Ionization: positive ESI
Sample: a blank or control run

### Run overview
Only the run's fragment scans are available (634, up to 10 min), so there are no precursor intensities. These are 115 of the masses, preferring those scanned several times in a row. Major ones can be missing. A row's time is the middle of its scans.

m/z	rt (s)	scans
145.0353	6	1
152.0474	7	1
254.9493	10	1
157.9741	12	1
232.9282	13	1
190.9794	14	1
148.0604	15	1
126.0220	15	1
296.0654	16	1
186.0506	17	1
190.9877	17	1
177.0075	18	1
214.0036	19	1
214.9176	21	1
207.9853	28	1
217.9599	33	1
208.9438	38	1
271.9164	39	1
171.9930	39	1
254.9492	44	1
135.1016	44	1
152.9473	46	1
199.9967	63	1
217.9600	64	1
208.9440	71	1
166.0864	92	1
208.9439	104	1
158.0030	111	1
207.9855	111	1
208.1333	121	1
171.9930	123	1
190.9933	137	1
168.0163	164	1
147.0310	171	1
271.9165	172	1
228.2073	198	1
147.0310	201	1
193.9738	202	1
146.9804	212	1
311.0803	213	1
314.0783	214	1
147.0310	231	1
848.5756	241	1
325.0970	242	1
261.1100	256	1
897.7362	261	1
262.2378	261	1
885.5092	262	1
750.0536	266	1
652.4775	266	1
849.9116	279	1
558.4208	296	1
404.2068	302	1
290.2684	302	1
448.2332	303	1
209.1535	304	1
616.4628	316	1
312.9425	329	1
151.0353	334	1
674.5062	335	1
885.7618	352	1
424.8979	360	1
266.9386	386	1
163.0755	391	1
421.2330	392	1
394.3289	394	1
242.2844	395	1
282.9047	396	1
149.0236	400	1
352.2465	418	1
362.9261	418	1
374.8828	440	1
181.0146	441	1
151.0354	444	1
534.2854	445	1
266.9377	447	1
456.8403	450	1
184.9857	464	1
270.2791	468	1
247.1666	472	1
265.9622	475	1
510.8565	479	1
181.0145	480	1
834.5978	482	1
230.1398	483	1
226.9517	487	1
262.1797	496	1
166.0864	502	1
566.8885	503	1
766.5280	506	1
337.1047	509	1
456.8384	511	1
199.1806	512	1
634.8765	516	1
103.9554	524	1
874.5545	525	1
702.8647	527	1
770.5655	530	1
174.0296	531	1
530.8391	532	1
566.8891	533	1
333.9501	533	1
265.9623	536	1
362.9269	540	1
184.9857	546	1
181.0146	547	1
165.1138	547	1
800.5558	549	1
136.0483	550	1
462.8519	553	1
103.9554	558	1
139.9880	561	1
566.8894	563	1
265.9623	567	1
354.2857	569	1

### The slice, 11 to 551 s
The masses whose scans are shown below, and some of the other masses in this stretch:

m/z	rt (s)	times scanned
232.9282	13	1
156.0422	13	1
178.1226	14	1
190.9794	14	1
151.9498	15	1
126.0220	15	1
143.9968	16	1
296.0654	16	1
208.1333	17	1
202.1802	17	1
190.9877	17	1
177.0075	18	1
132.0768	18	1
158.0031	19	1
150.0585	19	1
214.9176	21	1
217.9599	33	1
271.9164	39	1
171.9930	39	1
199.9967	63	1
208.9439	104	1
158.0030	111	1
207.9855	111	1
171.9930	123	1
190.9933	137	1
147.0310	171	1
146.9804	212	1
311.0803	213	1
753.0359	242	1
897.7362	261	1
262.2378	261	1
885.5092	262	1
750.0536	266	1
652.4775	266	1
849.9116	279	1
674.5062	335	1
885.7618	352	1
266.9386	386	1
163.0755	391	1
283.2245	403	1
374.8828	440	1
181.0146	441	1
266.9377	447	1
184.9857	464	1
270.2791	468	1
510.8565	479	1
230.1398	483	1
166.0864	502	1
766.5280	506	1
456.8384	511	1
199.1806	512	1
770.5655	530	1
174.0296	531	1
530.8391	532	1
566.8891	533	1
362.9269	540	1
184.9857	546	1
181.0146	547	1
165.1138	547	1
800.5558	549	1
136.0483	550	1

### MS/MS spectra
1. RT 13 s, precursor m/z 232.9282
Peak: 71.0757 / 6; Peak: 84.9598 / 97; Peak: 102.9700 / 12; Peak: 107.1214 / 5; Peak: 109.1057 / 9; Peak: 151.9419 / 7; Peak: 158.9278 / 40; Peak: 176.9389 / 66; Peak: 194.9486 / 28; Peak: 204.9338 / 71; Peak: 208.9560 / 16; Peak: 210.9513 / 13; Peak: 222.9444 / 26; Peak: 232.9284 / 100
Likely inorganic or metal-containing ion.

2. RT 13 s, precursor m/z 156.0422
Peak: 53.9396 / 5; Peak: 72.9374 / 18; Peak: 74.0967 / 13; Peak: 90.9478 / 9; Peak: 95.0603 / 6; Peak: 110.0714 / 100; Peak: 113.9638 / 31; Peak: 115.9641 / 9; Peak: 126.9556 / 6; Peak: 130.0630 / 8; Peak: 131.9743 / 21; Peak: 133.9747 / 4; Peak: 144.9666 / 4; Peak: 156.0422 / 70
Likely inorganic or metal-containing ion. A better scan would help confirm this.

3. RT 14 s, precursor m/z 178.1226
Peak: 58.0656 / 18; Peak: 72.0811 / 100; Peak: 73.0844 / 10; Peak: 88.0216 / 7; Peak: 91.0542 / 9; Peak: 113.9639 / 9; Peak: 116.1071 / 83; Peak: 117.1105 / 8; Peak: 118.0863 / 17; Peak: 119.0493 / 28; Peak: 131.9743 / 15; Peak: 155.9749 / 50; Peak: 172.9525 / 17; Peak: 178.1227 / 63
Ion formula C11H16NO+; adduct and structure open.

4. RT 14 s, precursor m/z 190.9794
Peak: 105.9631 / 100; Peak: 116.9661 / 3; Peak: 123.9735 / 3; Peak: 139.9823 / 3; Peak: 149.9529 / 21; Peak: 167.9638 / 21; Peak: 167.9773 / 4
Likely inorganic or metal-containing ion.

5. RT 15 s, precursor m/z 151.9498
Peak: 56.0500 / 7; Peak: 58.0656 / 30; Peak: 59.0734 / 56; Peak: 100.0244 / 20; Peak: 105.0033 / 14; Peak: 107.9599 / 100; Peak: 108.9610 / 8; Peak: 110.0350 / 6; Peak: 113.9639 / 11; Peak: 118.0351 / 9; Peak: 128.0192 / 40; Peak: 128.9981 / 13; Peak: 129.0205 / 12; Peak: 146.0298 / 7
Neutral losses: CO2 to 107.9599.

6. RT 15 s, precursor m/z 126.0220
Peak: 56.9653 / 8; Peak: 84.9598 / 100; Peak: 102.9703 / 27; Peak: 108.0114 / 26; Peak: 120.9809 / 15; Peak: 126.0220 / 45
C2H7NO3S, seen as [M+H]+; assigned to Taurine, NCCS(=O)(=O)O. Much of the strong signal is not assigned to this ion.

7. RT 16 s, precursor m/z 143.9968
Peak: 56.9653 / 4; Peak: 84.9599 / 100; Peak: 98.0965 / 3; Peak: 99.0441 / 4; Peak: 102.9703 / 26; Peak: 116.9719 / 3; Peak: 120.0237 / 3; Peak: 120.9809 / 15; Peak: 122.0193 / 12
Likely inorganic or metal-containing ion.

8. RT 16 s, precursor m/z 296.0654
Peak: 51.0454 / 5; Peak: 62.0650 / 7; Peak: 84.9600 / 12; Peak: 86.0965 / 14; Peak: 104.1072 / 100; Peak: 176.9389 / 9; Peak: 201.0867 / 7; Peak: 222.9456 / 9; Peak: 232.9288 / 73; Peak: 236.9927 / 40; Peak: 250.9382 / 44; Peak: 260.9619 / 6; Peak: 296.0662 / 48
[M+K]+ of C8H20NO6P; best candidate, uncertain: Glycero-3-phosphocholine, C[N+](C)(C)CCOP(=O)([O-])OCC(O)CO. This ion alone may not settle the call.
Peaks: 86.0965 = C5H12N+; 104.1072 = C5H14NO+ loss of C3H6KO5P; 236.9927 = C5H11KO6P+ loss of C3H9N; 296.0662 = C8H20KNO6P+ precursor

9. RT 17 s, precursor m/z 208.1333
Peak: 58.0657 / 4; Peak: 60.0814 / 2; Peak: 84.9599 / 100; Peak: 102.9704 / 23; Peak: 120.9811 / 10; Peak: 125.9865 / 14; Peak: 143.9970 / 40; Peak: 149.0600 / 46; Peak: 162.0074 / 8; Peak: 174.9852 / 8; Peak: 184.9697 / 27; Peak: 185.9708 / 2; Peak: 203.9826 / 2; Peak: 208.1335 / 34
Ion formula probably C12H18NO2+. Much of the strong signal is not assigned to this ion.

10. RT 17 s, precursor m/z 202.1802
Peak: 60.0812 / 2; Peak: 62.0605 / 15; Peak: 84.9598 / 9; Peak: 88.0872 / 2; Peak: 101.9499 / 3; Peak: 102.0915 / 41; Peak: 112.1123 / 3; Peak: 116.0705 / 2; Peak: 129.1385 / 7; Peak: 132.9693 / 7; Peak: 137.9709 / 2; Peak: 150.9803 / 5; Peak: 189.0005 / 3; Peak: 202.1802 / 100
[M+H]+ of C11H23NO2; best candidate, uncertain: 4-Hydroxy-1-(2-hydroxyethyl)-2,2,6,6-tetramethylpiperidine, CC1(C)CC(O)CC(C)(C)N1CCO.
Peaks: 60.0812 = C3H10N+ loss of C8H14O2; 62.0605 = C2H8NO+ loss of C9H16O; 102.0915 = C5H12NO+ loss of C6H12O; 112.1123 = C7H14N+ loss of C4H10O2; 116.0705 = C5H10NO2+ loss of C6H14; 202.1802 = C11H24NO2+ precursor
Possible structures for C11H23NO2 [M+H]+ (probability): 4-Hydroxy-1-(2-hydroxyethyl)-2,2,6,6-tetramethylpiperidine, CC1(C)CC(O)CC(C)(C)N1CCO (52%); 1-(2-hydroxyethyl)-2,2,5,5-tetramethylpiperidin-4-ol, CC1(C)CN(CCO)C(C)(C)CC1O (6%); 1-hydroxy-2,2,6-trimethyl-6-propylpiperidin-4-ol, CCCC1(C)CC(O)CC(C)(C)N1O (6%); 1-(2-hydroxyethyl)-2,2,5,6-tetramethylpiperidin-4-ol, CC1C(O)CC(C)(C)N(CCO)C1C (5%); 1-(1-hydroxyethyl)-2,2,6,6-tetramethylpiperidin-4-ol, CC(O)N1C(C)(C)CC(O)CC1(C)C (4%); something else (27%)

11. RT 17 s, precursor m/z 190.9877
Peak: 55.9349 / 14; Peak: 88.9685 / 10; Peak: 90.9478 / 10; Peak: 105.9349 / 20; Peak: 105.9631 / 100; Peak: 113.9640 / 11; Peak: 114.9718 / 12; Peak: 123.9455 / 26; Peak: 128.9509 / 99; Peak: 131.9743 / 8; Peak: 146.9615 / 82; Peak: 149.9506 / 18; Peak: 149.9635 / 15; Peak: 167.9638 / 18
Likely inorganic or metal-containing ion.

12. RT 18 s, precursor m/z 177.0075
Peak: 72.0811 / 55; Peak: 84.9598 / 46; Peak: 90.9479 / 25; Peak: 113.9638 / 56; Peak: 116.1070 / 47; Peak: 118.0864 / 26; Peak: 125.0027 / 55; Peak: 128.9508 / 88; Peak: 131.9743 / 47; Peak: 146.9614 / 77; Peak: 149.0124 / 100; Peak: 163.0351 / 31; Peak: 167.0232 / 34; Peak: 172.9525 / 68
Likely metal adduct ion.

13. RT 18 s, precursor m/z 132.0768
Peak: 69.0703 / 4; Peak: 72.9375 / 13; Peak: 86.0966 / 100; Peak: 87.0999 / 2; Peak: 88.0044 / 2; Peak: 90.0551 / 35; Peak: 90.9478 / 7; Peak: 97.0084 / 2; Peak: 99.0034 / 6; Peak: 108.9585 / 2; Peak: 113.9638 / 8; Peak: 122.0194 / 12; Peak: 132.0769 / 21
Ion formula C4H10N3O2+; adduct and structure open. Much of the strong signal is not assigned to this ion.

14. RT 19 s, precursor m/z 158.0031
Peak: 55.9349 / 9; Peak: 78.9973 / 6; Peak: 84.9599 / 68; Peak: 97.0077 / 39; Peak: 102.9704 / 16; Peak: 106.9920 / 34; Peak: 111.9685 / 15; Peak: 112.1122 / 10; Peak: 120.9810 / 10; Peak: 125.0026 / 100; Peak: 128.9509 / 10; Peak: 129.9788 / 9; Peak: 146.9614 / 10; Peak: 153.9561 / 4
Likely inorganic or metal-containing ion. A better scan would help confirm this.

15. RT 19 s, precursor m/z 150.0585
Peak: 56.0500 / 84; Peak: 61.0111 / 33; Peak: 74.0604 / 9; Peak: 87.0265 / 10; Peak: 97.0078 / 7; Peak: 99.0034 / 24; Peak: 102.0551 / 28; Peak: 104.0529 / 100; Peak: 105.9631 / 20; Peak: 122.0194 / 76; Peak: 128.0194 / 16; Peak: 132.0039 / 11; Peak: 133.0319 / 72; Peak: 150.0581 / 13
[M+H]+ of C5H11NO2S; best candidate, uncertain: Methionine, CSCCC(N)C(=O)O. Likely class: Carboxylic acids and derivatives.
Peaks: 56.0500 = C3H6N+ loss of C2H6O2S; 61.0111 = C2H5S+ loss of C3H7NO2; 74.0604 = C3H8NO+ loss of C2H4OS; 87.0265 = C4H7S+ loss of CH5NO2; 102.0551 = C4H8NO2+ loss of CH4S; 104.0529 = C4H10NS+ loss of CH2O2; 133.0319 = C5H9O2S+ loss of NH3; 150.0581 = C5H12NO2S+ precursor
Possible structures for C5H11NO2S [M+H]+ (probability): Methionine, CSCCC(N)C(=O)O (62%); something else (38%)

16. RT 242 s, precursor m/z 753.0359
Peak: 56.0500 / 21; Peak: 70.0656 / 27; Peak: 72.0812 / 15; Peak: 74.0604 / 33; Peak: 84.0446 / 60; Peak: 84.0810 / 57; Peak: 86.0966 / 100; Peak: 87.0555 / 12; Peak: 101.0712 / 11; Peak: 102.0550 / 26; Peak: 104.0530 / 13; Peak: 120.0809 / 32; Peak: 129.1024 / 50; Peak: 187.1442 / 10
Unassigned.

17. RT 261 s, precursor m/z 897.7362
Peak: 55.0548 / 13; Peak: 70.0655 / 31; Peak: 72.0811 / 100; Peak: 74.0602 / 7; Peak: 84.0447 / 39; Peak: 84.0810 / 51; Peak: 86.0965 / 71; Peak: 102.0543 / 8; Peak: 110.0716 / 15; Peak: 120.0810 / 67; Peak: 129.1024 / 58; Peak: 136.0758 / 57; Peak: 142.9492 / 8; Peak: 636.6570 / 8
No confident match or formula.

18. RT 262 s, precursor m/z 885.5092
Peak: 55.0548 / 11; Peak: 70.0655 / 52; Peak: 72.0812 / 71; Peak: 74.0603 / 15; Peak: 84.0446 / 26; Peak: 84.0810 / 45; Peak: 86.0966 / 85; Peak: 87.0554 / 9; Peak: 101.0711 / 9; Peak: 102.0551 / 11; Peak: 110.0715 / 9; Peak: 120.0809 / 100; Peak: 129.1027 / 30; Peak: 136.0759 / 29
No annotation.

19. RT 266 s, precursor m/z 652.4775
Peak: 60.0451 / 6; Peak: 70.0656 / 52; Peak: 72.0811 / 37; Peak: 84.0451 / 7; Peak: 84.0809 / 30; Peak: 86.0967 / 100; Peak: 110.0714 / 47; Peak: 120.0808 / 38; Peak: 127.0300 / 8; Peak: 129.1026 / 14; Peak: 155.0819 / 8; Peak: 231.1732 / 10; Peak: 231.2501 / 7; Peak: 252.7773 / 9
Unknown.

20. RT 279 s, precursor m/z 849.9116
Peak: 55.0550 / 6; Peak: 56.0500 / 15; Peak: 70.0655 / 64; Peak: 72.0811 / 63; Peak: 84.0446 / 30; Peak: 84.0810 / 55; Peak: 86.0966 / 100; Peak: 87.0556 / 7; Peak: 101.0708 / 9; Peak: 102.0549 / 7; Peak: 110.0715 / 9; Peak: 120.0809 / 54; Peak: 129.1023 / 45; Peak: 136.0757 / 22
No annotation.

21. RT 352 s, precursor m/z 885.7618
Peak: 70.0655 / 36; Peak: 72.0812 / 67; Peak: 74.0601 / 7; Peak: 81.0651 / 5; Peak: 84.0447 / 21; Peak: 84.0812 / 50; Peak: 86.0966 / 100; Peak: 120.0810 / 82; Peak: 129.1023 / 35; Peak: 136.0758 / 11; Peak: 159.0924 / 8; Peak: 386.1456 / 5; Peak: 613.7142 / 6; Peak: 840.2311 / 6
Unknown.

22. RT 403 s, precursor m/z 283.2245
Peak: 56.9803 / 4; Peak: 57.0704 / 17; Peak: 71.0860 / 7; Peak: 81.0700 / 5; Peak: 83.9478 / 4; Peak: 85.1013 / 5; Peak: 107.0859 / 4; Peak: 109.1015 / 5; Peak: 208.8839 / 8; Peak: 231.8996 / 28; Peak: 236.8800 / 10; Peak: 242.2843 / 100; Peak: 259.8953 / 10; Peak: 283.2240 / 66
Ion formula C15H32NaO3+; adduct and structure open. This ion alone may not settle the call. Much of the strong signal is not assigned to this ion.

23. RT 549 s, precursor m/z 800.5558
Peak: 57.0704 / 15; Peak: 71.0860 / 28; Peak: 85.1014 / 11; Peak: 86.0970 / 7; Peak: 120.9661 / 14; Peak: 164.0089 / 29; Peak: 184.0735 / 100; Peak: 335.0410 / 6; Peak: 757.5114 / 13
Ion formula probably C45H80NNaO7P+. This ion alone may not settle the call.
Peaks: 57.0704 = C4H9+; 71.0860 = C5H11+; 85.1014 = C6H13+; 86.0970 = C5H12N+; 164.0089 = C2H8NNaO4P+; 757.5114 = C43H75NaO7P+ loss of C2H5N

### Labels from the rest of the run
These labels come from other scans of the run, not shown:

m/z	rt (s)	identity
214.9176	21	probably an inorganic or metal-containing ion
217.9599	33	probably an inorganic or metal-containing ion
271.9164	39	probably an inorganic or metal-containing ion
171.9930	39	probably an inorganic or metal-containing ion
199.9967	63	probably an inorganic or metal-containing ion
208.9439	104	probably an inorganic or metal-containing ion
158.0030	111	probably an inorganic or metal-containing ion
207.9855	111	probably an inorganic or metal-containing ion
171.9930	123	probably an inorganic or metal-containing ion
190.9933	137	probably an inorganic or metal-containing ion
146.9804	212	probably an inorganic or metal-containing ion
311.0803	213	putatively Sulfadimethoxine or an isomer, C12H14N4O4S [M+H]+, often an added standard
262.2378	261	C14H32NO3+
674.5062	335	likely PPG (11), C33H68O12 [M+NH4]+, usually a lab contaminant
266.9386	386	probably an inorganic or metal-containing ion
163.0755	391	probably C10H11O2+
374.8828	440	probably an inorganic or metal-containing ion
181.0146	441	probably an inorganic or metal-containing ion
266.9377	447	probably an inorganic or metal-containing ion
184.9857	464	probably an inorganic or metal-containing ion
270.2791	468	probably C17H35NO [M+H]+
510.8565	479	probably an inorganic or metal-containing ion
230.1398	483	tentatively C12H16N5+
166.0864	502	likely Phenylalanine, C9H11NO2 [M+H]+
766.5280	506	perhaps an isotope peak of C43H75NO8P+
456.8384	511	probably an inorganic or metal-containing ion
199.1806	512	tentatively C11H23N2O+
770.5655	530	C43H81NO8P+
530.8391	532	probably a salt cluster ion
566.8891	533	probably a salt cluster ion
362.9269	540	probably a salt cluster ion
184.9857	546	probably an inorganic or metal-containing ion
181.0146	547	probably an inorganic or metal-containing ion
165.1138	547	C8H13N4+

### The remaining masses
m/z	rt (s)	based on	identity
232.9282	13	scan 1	probably an inorganic or metal-containing ion
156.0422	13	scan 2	probably an inorganic or metal-containing ion
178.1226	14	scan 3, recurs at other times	probably C11H16NO+ (perhaps background, or a peak's tail)
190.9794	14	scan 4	probably an inorganic or metal-containing ion
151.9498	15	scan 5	no label
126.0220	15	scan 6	likely Taurine, C2H7NO3S [M+H]+ (the spectrum may be mixed)
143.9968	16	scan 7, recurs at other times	probably an inorganic or metal-containing ion (perhaps background, or a peak's tail)
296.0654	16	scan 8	tentatively Glycero-3-phosphocholine, C8H20NO6P [M+K]+
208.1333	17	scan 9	tentatively C12H18NO2+ (the spectrum may be mixed)
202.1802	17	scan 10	tentatively 4-Hydroxy-1-(2-hydroxyethyl)-2,2,6,6-tetramethylpiperidine, C11H23NO2 [M+H]+, usually a lab contaminant
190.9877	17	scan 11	probably an inorganic or metal-containing ion
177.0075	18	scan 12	probably a metal adduct ion
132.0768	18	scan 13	probably C4H10N3O2+ (the spectrum may be mixed)
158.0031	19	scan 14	probably an inorganic or metal-containing ion
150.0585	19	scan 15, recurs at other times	tentatively Methionine, C5H11NO2S [M+H]+ (perhaps background, or a peak's tail)
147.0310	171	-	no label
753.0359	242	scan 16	no label
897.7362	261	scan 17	no label
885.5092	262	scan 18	no label
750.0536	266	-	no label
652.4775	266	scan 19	no label
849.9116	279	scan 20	no label
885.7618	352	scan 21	no label
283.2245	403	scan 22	probably C15H32NaO3+ (the spectrum may be mixed)
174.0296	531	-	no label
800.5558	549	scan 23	tentatively C45H80NNaO7P+
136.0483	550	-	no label